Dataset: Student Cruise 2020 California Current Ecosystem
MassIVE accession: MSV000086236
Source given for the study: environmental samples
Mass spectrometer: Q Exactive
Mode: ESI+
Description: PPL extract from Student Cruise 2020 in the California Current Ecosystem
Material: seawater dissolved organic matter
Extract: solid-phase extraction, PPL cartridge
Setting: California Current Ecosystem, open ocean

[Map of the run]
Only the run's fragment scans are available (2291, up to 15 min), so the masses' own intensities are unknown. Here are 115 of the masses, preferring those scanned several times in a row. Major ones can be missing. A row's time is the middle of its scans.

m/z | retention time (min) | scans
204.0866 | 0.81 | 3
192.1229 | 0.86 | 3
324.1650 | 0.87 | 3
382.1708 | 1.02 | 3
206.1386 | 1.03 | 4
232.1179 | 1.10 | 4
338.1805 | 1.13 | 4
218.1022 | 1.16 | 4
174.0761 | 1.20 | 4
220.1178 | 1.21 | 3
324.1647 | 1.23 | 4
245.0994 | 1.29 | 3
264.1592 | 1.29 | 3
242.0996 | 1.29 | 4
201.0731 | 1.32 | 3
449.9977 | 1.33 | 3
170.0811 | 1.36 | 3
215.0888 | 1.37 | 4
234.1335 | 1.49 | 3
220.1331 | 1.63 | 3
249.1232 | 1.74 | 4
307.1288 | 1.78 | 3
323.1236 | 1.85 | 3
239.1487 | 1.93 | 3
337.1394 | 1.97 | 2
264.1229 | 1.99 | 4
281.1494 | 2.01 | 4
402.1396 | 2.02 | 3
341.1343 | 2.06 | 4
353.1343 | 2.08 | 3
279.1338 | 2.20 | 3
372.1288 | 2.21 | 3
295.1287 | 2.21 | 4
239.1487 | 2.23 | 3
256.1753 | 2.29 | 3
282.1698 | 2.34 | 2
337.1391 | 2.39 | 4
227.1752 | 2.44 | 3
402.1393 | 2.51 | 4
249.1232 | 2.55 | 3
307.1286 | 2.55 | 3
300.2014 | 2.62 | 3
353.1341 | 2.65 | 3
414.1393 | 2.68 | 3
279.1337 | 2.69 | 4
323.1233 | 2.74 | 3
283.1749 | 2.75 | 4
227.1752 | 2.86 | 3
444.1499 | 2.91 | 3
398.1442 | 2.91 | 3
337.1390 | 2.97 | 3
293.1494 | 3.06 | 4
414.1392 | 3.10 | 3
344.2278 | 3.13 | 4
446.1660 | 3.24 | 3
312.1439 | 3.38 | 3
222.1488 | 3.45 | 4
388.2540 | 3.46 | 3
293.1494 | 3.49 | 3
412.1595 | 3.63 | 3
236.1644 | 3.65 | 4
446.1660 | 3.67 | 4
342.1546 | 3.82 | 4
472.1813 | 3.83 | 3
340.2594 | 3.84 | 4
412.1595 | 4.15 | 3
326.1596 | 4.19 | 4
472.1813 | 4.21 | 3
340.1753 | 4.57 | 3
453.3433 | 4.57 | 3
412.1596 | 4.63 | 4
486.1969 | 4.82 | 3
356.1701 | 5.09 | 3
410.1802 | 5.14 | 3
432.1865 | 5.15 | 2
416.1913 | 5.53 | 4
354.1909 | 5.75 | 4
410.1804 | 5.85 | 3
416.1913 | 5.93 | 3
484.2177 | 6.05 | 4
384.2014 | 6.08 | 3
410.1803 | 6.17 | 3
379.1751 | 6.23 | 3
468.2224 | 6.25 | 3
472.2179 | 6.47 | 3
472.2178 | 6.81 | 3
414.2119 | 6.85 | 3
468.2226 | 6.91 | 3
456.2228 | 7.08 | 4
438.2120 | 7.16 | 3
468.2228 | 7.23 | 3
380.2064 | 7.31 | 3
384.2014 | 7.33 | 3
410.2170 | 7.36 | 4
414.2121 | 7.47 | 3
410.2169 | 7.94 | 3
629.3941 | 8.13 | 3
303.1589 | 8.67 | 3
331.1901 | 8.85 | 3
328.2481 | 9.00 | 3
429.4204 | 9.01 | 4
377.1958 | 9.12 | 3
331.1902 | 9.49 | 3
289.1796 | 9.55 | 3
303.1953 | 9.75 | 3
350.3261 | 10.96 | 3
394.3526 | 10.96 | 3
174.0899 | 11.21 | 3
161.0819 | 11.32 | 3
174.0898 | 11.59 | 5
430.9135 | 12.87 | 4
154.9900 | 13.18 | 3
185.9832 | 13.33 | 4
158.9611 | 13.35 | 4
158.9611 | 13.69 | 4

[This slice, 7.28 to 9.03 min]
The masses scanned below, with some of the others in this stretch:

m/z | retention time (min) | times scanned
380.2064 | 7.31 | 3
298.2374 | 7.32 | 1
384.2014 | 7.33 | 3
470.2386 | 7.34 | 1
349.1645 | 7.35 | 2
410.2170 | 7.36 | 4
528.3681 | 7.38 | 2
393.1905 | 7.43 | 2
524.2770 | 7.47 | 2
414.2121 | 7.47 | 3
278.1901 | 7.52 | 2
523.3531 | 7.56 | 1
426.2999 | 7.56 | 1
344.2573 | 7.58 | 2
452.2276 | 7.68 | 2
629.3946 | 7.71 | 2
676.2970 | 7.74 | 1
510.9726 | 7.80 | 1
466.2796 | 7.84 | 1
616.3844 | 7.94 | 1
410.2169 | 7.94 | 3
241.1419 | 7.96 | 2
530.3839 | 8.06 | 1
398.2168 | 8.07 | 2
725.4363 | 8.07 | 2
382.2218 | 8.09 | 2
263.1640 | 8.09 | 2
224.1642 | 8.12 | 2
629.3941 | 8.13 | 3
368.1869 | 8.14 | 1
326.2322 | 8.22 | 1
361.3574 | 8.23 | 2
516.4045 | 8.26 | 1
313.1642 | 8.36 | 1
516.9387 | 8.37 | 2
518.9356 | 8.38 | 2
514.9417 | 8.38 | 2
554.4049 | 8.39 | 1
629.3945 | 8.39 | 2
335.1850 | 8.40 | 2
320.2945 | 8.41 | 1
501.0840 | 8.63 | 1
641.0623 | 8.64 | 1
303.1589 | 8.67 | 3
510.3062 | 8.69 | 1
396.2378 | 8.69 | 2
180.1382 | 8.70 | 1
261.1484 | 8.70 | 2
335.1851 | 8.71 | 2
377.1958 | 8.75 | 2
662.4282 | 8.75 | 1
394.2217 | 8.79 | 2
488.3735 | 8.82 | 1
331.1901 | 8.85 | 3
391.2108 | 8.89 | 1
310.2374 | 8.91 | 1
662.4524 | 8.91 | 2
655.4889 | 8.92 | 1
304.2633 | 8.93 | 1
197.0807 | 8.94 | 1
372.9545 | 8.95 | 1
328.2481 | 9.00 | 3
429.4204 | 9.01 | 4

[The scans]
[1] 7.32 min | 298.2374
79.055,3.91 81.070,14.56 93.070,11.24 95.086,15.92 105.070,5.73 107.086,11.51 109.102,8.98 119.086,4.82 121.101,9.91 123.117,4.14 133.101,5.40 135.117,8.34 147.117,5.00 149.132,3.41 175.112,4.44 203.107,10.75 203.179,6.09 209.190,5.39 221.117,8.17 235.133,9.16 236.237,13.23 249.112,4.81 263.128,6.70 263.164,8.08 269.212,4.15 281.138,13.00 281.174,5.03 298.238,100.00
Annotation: Ion formula C17H32NO3+; adduct and structure open.
Annotated peaks:
  79.055 = C6H7+
  81.070 = C6H9+
  93.070 = C7H9+
  95.086 = C7H11+
  105.070 = C8H9+
  107.086 = C8H11+
  109.102 = C8H13+
  119.086 = C9H11+
  121.101 = C9H13+
  123.117 = C9H15+
  133.101 = C10H13+
  135.117 = C10H15+
  147.117 = C11H15+
  149.132 = C11H17+
  203.179 = C15H23+
  209.190 = C14H25O+ (loss of C3H7NO2)
  236.237 = C16H30N+ (loss of CH2O3)
  269.212 = C16H29O3+ (loss of CH3N)
  298.238 = C17H32NO3+ (precursor)

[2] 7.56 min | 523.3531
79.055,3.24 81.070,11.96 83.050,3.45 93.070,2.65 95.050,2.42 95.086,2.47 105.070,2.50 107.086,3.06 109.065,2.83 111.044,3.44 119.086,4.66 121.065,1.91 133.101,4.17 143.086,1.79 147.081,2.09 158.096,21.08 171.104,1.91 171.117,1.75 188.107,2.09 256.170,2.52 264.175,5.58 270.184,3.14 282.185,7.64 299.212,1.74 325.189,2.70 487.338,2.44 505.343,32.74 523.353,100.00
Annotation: Ion formula C32H47N2O4+; adduct and structure open.
Annotated peaks:
  79.055 = C6H7+
  81.070 = C6H9+
  83.050 = C5H7O+
  93.070 = C7H9+
  95.050 = C6H7O+
  95.086 = C7H11+
  105.070 = C8H9+
  107.086 = C8H11+
  109.065 = C7H9O+
  111.044 = C6H7O2+
  119.086 = C9H11+
  121.065 = C8H9O+
  133.101 = C10H13+
  143.086 = C11H11+
  147.081 = C10H11O+
  158.096 = C11H12N+
  171.117 = C13H15+
  188.107 = C12H14NO+
  256.170 = C17H22NO+
  264.175 = C19H22N+
  299.212 = C19H27N2O+
  505.343 = C32H45N2O3+ (loss of H2O)
  523.353 = C32H47N2O4+ (precursor)

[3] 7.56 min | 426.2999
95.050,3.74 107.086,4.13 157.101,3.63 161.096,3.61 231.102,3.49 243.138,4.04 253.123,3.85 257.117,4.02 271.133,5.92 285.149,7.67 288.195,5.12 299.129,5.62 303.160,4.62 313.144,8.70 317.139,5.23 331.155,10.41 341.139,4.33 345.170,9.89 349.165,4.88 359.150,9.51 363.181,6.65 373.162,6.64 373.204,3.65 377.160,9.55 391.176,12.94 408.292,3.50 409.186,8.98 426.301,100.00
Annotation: Mass differences fit H2O to 408.292. Low-mass fragments fit 157.101 C12H13+, 107.086 C8H11+, 95.050 C6H7O+.

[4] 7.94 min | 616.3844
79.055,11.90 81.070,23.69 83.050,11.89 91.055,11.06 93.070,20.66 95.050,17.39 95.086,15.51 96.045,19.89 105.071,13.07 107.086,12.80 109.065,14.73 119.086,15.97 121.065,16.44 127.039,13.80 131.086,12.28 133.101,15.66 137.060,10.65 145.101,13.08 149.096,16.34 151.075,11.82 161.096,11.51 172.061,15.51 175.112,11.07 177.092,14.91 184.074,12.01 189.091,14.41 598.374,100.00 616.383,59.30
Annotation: Ion formula C35H54NO8+; adduct and structure open.
Annotated peaks:
  79.055 = C6H7+
  81.070 = C6H9+
  83.050 = C5H7O+
  91.055 = C7H7+
  93.070 = C7H9+
  95.050 = C6H7O+
  95.086 = C7H11+
  96.045 = C5H6NO+
  105.071 = C8H9+
  107.086 = C8H11+
  109.065 = C7H9O+
  119.086 = C9H11+
  121.065 = C8H9O+
  127.039 = C6H7O3+
  131.086 = C10H11+
  133.101 = C10H13+
  137.060 = C8H9O2+
  145.101 = C11H13+
  149.096 = C10H13O+
  151.075 = C9H11O2+
  161.096 = C11H13O+
  172.061 = C7H10NO4+
  175.112 = C12H15O+
  177.092 = C11H13O2+
  189.091 = C12H13O2+
  598.374 = C35H52NO7+ (loss of H2O)
  616.383 = C35H54NO8+ (precursor)

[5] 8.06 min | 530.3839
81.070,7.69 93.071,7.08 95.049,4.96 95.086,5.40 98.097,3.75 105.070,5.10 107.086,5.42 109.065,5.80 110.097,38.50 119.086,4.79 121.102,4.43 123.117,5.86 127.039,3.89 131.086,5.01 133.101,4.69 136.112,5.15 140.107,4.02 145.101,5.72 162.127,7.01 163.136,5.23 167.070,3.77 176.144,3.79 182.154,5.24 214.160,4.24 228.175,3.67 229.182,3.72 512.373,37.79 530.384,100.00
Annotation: Ion formula C32H52NO5+; adduct and structure open.
Annotated peaks:
  81.070 = C6H9+
  93.071 = C7H9+
  95.049 = C6H7O+
  95.086 = C7H11+
  98.097 = C6H12N+
  105.070 = C8H9+
  107.086 = C8H11+
  109.065 = C7H9O+
  110.097 = C7H12N+
  119.086 = C9H11+
  121.102 = C9H13+
  123.117 = C9H15+
  127.039 = C6H7O3+
  131.086 = C10H11+
  133.101 = C10H13+
  136.112 = C9H14N+
  140.107 = C8H14NO+
  145.101 = C11H13+
  162.127 = C11H16N+
  163.136 = C11H17N+•
  167.070 = C9H11O3+
  176.144 = C12H18N+
  182.154 = C11H20NO+
  214.160 = C15H20N+
  228.175 = C16H22N+
  512.373 = C32H50NO4+ (loss of H2O)
  530.384 = C32H52NO5+ (precursor)

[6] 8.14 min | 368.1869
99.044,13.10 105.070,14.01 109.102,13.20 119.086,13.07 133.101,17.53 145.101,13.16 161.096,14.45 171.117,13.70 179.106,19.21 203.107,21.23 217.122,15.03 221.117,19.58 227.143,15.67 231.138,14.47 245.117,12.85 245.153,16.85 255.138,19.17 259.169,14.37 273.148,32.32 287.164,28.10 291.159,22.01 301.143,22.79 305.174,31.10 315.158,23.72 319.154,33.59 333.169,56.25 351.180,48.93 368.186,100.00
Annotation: Tentative composition C17H31NNaO4S+. This ion alone may not settle the call.

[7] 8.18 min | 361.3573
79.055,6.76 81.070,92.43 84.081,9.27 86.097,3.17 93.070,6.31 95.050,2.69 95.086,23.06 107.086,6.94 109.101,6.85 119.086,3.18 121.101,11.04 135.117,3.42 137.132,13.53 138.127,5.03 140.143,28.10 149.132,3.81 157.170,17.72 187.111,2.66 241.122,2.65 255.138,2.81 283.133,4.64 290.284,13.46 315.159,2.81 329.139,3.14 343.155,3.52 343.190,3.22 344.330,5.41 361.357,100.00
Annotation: Ion C24H45N2+, likely [M+H]+ of C24H44N2; structure open.
Annotated peaks:
  79.055 = C6H7+
  81.070 = C6H9+
  84.081 = C5H10N+
  93.070 = C7H9+
  95.086 = C7H11+
  107.086 = C8H11+
  109.101 = C8H13+
  121.101 = C9H13+
  137.132 = C10H17+
  138.127 = C9H16N+
  140.143 = C9H18N+
  149.132 = C11H17+
  157.170 = C9H21N2+
  361.357 = C24H45N2+ (precursor)
Structure candidates for C24H44N2 [M+H]+, most likely first:
  0.21 CC(C)=CCCC(C)=CCCC(C)=CCN(CC=C(C)C)CCCCN (in silico)
  0.79 none of these

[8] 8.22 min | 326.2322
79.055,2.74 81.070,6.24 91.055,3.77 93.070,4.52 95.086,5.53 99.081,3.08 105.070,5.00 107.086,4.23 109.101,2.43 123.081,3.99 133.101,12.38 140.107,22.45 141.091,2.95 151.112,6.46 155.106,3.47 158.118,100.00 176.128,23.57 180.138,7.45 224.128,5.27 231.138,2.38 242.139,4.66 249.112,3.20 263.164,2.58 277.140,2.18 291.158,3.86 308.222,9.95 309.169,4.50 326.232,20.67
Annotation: Ion formula C18H32NO4+; adduct and structure open.
Annotated peaks:
  81.070 = C6H9+
  93.070 = C7H9+
  95.086 = C7H11+
  105.070 = C8H9+
  107.086 = C8H11+
  133.101 = C10H13+
  140.107 = C8H14NO+
  151.112 = C10H15O+
  158.118 = C8H16NO2+
  176.128 = C8H18NO3+
  180.138 = C11H18NO+
  224.128 = C12H18NO3+
  242.139 = C12H20NO4+ (loss of C6H12)
  308.222 = C18H30NO3+ (loss of H2O)
  326.232 = C18H32NO4+ (precursor)

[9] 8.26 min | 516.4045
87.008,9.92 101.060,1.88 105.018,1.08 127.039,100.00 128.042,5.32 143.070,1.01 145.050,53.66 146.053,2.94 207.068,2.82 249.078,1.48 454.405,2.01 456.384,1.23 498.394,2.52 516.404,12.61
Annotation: Best formula C32H53NO4 as [M+H]+; not identified further.
Annotated peaks:
  87.008 = C3H3O3+
  127.039 = C6H7O3+
  145.050 = C6H9O4+
  516.404 = C32H54NO4+ (precursor)

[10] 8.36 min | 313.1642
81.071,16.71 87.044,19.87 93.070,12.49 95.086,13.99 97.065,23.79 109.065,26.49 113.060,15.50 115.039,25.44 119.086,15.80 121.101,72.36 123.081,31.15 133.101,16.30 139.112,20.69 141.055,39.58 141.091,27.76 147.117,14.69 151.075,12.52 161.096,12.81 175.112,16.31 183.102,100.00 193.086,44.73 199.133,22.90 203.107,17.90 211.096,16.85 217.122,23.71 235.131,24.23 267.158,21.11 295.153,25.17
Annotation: Ion C16H25O6+, likely [M+H]+ of C16H24O6; structure open.
Annotated peaks:
  81.071 = C6H9+
  87.044 = C4H7O2+
  93.070 = C7H9+
  95.086 = C7H11+
  97.065 = C6H9O+
  109.065 = C7H9O+
  113.060 = C6H9O2+
  115.039 = C5H7O3+
  119.086 = C9H11+
  121.101 = C9H13+
  123.081 = C8H11O+
  133.101 = C10H13+
  139.112 = C9H15O+
  141.055 = C7H9O3+
  141.091 = C8H13O2+
  147.117 = C11H15+
  151.075 = C9H11O2+
  161.096 = C11H13O+
  175.112 = C12H15O+
  183.102 = C10H15O3+
  193.086 = C11H13O3+
  199.133 = C11H19O3+
  203.107 = C13H15O2+
  217.122 = C14H17O2+

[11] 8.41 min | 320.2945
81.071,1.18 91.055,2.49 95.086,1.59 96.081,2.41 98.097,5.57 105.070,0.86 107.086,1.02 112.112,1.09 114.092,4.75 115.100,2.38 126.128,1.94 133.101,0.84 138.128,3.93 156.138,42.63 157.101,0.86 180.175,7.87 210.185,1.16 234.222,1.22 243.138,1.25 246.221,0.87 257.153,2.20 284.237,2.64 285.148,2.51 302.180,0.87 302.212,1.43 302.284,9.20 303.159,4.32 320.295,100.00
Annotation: Ion formula C21H38NO+; adduct and structure open.
Annotated peaks:
  91.055 = C7H7+
  96.081 = C6H10N+
  98.097 = C6H12N+
  114.092 = C6H12NO+
  126.128 = C8H16N+
  138.128 = C9H16N+
  156.138 = C9H18NO+
  180.175 = C12H22N+
  320.295 = C21H38NO+ (precursor)

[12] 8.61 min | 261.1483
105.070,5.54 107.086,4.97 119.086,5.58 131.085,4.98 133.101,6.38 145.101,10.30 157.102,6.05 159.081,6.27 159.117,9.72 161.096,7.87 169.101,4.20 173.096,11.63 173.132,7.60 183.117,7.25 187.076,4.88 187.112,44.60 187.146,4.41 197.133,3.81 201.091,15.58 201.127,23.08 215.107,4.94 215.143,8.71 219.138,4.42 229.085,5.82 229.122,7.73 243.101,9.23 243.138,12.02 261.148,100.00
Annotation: Ion formula C16H21O3+; adduct and structure open.
Annotated peaks:
  105.070 = C8H9+
  107.086 = C8H11+
  119.086 = C9H11+
  131.085 = C10H11+
  133.101 = C10H13+
  145.101 = C11H13+
  157.102 = C12H13+
  159.081 = C11H11O+
  159.117 = C12H15+
  161.096 = C11H13O+
  169.101 = C13H13+ (loss of C3H8O3)
  173.096 = C12H13O+ (loss of C4H8O2)
  173.132 = C13H17+ (loss of C3H4O3)
  183.117 = C14H15+ (loss of C2H6O3)
  187.076 = C12H11O2+ (loss of C4H10O)
  187.112 = C13H15O+ (loss of C3H6O2)
  197.133 = C15H17+ (loss of CH2O2 + H2O)
  201.091 = C13H13O2+ (loss of C3H8O)
  201.127 = C14H17O+ (loss of C2H4O2)
  215.107 = C14H15O2+ (loss of C2H6O)
  219.138 = C14H19O2+ (loss of C2H2O)
  229.122 = C15H17O2+ (loss of CH4O)
  261.148 = C16H21O3+ (precursor)

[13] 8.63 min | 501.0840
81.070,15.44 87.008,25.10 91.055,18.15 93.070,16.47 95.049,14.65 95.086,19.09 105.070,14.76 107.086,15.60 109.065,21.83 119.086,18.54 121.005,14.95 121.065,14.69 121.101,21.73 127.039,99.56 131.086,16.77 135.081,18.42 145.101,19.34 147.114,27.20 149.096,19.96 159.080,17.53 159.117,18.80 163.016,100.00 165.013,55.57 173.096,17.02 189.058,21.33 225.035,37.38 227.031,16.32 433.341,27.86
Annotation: Low-mass fragments fit 159.117 C12H15+, 149.096 C10H13O+, 147.114 C6H15N2O2+, 145.101 C11H13+, 135.081 C9H11O+, 131.086 C10H11+, 127.039 C6H7O3+, 121.101 C9H13+, 121.065 C8H9O+, 119.086 C9H11+, 109.065 C7H9O+, 107.086 C8H11+, 105.070 C8H9+, 95.086 C7H11+, 95.049 C6H7O+, 93.070 C7H9+, 91.055 C7H7+, 87.008 C3H3O3+, 81.070 C6H9+.

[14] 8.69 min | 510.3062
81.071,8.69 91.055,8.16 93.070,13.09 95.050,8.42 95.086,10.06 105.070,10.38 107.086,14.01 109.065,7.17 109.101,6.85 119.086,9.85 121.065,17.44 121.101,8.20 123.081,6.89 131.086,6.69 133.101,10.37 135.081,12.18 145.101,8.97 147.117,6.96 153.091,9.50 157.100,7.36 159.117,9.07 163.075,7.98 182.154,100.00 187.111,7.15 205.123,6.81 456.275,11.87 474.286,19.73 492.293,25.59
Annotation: Ion formula C27H44NO8+; adduct and structure open.
Annotated peaks:
  81.071 = C6H9+
  91.055 = C7H7+
  93.070 = C7H9+
  95.050 = C6H7O+
  95.086 = C7H11+
  105.070 = C8H9+
  107.086 = C8H11+
  109.065 = C7H9O+
  109.101 = C8H13+
  119.086 = C9H11+
  121.065 = C8H9O+
  121.101 = C9H13+
  123.081 = C8H11O+
  131.086 = C10H11+
  133.101 = C10H13+
  135.081 = C9H11O+
  145.101 = C11H13+
  147.117 = C11H15+
  153.091 = C9H13O2+
  159.117 = C12H15+
  163.075 = C10H11O2+
  182.154 = C11H20NO+
  187.111 = C13H15O+
  205.123 = C13H17O2+
  456.275 = C27H38NO5+ (loss of 3 H2O)
  474.286 = C27H40NO6+ (loss of 2 H2O)

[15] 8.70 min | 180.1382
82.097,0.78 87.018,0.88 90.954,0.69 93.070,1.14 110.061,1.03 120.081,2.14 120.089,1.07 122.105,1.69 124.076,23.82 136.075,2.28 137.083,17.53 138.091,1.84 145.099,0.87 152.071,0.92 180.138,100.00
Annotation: Ion formula C11H18NO+; adduct and structure open.
Annotated peaks:
  93.070 = C7H9+ (loss of C4H9NO)
  110.061 = C6H8NO+ (loss of C5H10)
  120.081 = C8H10N+ (loss of C3H8O)
  124.076 = C7H10NO+ (loss of C4H8)
  136.075 = C8H10NO+ (loss of C3H8)
  137.083 = C8H11NO+•
  138.091 = C8H12NO+ (loss of C3H6)
  180.138 = C11H18NO+ (precursor)

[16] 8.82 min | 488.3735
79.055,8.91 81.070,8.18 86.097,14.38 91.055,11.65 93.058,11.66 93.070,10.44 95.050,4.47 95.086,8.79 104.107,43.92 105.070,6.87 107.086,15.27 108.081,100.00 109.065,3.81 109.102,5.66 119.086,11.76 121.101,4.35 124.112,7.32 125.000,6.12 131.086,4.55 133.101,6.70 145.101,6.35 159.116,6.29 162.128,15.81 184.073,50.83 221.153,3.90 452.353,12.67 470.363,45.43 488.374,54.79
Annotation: Precursor ion composition C30H50NO4+; no structure assigned.
Annotated peaks:
  79.055 = C6H7+
  81.070 = C6H9+
  86.097 = C5H12N+
  91.055 = C7H7+
  93.058 = C6H7N+•
  93.070 = C7H9+
  95.050 = C6H7O+
  95.086 = C7H11+
  104.107 = C5H14NO+
  105.070 = C8H9+
  107.086 = C8H11+
  108.081 = C7H10N+
  109.102 = C8H13+
  119.086 = C9H11+
  121.101 = C9H13+
  124.112 = C8H14N+
  131.086 = C10H11+
  133.101 = C10H13+
  145.101 = C11H13+
  159.116 = C12H15+
  162.128 = C11H16N+
  452.353 = C30H46NO2+ (loss of 2 H2O)
  470.363 = C30H48NO3+ (loss of H2O)
  488.374 = C30H50NO4+ (precursor)

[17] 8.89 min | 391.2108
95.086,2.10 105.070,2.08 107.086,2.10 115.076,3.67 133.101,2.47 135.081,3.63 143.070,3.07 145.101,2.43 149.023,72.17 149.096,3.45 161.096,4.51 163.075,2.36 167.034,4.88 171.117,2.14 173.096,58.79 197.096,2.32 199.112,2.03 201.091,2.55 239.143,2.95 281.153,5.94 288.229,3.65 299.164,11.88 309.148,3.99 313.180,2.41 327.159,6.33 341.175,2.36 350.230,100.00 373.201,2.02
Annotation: Ion C22H31O6+, likely [M+H]+ of C22H30O6; structure open.
Annotated peaks:
  149.023 = C8H5O3+
  161.096 = C11H13O+
  167.034 = C8H7O4+
  173.096 = C12H13O+
  327.159 = C20H23O4+

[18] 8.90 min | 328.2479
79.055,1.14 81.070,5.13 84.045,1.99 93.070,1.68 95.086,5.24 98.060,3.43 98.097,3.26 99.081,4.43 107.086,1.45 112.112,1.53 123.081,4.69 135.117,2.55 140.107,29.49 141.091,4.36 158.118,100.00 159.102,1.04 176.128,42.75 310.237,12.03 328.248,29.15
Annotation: [M+H]+ of C18H33NO4; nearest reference CC(C)CC1NC(=O)CCCCCCCC(C)OC(=O)CC1O, or a close isomer.
Annotated peaks:
  107.086 = C8H11+
  112.112 = C7H14N+
  123.081 = C8H11O+
  135.117 = C10H15+
  140.107 = C8H14NO+
  158.118 = C8H16NO2+
  176.128 = C8H18NO3+
  328.248 = C18H34NO4+ (precursor)

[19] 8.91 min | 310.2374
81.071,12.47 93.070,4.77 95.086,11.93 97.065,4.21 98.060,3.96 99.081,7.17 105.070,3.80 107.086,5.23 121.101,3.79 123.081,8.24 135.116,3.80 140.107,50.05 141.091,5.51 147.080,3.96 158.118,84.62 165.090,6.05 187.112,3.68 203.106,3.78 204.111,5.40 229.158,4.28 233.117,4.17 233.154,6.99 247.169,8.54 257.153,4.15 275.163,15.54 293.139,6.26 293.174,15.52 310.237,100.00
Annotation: Ion formula C18H32NO3+; adduct and structure open.
Annotated peaks:
  81.071 = C6H9+
  93.070 = C7H9+
  95.086 = C7H11+
  97.065 = C6H9O+
  98.060 = C5H8NO+
  99.081 = C6H11O+
  105.070 = C8H9+
  107.086 = C8H11+
  121.101 = C9H13+
  123.081 = C8H11O+
  135.116 = C10H15+
  140.107 = C8H14NO+
  141.091 = C8H13O2+
  147.080 = C10H11O+
  158.118 = C8H16NO2+
  233.154 = C15H21O2+
  247.169 = C16H23O2+
  310.237 = C18H32NO3+ (precursor)

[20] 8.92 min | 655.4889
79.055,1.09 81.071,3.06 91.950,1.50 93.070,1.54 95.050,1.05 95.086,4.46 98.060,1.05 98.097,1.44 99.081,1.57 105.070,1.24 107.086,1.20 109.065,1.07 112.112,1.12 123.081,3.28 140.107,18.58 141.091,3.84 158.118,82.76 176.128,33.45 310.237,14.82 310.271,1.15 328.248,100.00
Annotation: Appears at about the same time as scan 18, and the two masses fit one molecule, C18H33NO4, as [M+H]+ there and [2M+H]+ here. The ion is then C36H67N2O8+.
Annotated peaks:
  95.086 = C7H11+
  140.107 = C8H14NO+
  158.118 = C8H16NO2+
  176.128 = C8H18NO3+
  328.248 = C18H34NO4+

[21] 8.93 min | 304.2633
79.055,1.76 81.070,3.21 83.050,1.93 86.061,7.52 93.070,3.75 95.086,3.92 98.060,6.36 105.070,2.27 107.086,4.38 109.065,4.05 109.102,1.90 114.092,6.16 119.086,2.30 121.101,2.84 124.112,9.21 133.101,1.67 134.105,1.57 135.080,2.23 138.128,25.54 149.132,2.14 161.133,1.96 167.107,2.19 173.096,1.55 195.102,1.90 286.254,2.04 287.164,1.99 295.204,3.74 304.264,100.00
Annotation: Ion C20H34NO+, likely [M+H]+ of C20H33NO; structure open.
Annotated peaks:
  79.055 = C6H7+
  81.070 = C6H9+
  83.050 = C5H7O+
  86.061 = C4H8NO+
  93.070 = C7H9+
  95.086 = C7H11+
  98.060 = C5H8NO+
  105.070 = C8H9+
  107.086 = C8H11+
  109.065 = C7H9O+
  109.102 = C8H13+
  114.092 = C6H12NO+
  119.086 = C9H11+
  121.101 = C9H13+
  124.112 = C8H14N+
  133.101 = C10H13+
  135.080 = C9H11O+
  138.128 = C9H16N+
  149.132 = C11H17+
  161.133 = C12H17+
  286.254 = C20H32N+ (loss of H2O)
  304.264 = C20H34NO+ (precursor)

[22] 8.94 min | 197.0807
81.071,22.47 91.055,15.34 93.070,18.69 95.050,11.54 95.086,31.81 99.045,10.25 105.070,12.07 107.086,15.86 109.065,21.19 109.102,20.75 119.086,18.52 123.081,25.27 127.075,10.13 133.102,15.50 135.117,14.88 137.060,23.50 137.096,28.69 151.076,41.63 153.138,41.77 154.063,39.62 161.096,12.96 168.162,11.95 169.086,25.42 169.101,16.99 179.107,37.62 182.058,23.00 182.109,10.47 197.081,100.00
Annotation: Ion C10H13O4+, likely [M+H]+ of C10H12O4; structure open.
Annotated peaks:
  81.071 = C6H9+
  91.055 = C7H7+
  93.070 = C7H9+
  95.050 = C6H7O+
  95.086 = C7H11+
  99.045 = C5H7O2+ (loss of C5H6O2)
  105.070 = C8H9+ (loss of C2H4O4)
  107.086 = C8H11+ (loss of C2H2O4)
  109.065 = C7H9O+ (loss of C3H4O3)
  109.102 = C8H13+ (loss of C2O4)
  119.086 = C9H11+ (loss of CH2O4)
  123.081 = C8H11O+ (loss of C2H2O3)
  127.075 = C7H11O2+ (loss of C3H2O2)
  137.060 = C8H9O2+ (loss of C2H4O2)
  151.076 = C9H11O2+ (loss of CH2O2)
  154.063 = C8H10O3+•
  169.086 = C9H13O3+ (loss of CO)
  182.058 = C9H10O4+•
  197.081 = C10H13O4+ (precursor)
Structure candidates for C10H12O4 [M+H]+, most likely first:
  0.29 Cantharidin, CC12C(=O)OC(=O)C1(C)C1CCC2O1
  0.06 2,6-dimethoxy-3,5-dimethylcyclohexa-2,5-diene-1,4-dione, COC1=C(C)C(=O)C(C)=C(OC)C1=O
  0.05 COC1=C(CO)C(=O)C(C)=C(C)C1=O
  0.60 none of these

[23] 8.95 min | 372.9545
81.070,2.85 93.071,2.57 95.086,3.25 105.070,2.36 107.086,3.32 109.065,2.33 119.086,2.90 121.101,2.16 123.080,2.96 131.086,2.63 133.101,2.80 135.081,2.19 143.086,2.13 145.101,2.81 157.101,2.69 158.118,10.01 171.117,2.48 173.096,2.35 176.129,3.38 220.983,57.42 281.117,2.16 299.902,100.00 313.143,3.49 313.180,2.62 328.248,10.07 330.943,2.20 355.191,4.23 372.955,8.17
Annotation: Ion C13H15Br2N2O+, likely [M+H]+ of C13H14Br2N2O; structure open.

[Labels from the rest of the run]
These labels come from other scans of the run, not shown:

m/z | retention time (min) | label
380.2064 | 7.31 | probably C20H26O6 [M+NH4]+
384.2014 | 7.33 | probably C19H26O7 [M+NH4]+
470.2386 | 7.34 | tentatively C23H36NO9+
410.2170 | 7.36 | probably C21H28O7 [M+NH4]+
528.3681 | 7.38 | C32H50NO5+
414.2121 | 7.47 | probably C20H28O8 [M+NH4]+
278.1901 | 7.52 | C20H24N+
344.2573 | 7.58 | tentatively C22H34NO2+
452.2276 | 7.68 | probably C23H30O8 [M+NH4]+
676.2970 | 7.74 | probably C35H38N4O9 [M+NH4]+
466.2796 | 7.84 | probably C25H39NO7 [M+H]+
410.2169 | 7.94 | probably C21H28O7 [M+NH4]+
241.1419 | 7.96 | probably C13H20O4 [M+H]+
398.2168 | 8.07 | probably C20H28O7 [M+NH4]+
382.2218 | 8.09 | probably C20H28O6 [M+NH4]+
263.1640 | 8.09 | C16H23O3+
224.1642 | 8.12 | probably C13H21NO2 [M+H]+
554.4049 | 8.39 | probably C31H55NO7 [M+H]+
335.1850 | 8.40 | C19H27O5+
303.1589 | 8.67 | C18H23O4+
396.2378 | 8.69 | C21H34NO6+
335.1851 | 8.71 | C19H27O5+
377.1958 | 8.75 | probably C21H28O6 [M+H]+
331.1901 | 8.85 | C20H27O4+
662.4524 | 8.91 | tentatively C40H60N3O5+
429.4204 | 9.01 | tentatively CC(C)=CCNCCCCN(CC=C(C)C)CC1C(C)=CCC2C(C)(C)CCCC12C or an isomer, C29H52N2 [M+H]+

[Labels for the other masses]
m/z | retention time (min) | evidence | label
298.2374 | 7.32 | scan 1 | C17H32NO3+
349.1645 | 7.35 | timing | probably [M+H-H2O]+ of the molecule that gives 384.2014 (C19H26O7)
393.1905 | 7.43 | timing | probably [M+H]+ of the molecule that gives 410.2170 (C21H28O7)
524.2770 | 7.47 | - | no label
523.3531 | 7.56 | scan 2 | C32H47N2O4+
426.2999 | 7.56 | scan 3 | no label
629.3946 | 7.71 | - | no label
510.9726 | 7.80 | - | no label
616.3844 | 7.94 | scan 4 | C35H54NO8+
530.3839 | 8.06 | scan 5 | C32H52NO5+
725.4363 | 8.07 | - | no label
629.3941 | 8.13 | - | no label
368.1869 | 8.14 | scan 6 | tentatively C17H31NNaO4S+
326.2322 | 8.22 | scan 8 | C18H32NO4+
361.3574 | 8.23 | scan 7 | probably C24H44N2 [M+H]+
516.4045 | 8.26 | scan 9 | probably C32H53NO4 [M+H]+
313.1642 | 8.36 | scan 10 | probably C16H24O6 [M+H]+
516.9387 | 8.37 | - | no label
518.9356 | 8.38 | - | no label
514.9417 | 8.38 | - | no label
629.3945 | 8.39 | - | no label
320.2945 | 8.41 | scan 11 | C21H38NO+
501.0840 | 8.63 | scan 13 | no label
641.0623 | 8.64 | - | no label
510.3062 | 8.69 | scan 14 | C27H44NO8+
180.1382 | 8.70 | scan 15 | C11H18NO+
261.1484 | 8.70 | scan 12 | C16H21O3+
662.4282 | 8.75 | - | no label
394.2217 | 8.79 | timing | probably [M+NH4]+ of the molecule that gives 377.1958 (C21H28O6)
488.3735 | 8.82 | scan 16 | C30H50NO4+
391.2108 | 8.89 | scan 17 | probably C22H30O6 [M+H]+
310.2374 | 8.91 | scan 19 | C18H32NO3+
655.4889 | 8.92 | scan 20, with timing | probably [2M+H]+ of the molecule that gives 328.2481 (tentatively CC(C)CC1NC(=O)CCCCCCCC(C)OC(=O)CC1O or an isomer)
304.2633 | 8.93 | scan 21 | probably C20H33NO [M+H]+
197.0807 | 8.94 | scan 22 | probably C10H12O4 [M+H]+
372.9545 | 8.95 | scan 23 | probably C13H14Br2N2O [M+H]+
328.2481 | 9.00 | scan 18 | tentatively CC(C)CC1NC(=O)CCCCCCCC(C)OC(=O)CC1O or an isomer, C18H33NO4 [M+H]+

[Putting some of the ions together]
- At 7.33 min, 2 masses probably come from one molecule, C19H26O7: 384.2014 [M+NH4]+ and 349.1645 [M+H-H2O]+.
- At 7.36 min, 2 masses probably come from one molecule, C21H28O7: 410.2170 [M+NH4]+ and 393.1905 [M+H]+.
- At 8.75 min, 2 masses probably come from one molecule, C21H28O6: 377.1958 [M+H]+ and 394.2217 [M+NH4]+.
- At 9.00 min, 2 masses probably come from one molecule, tentatively CC(C)CC1NC(=O)CCCCCCCC(C)OC(=O)CC1O or an isomer (C18H33NO4): 328.2481 [M+H]+ and 655.4889 [2M+H]+.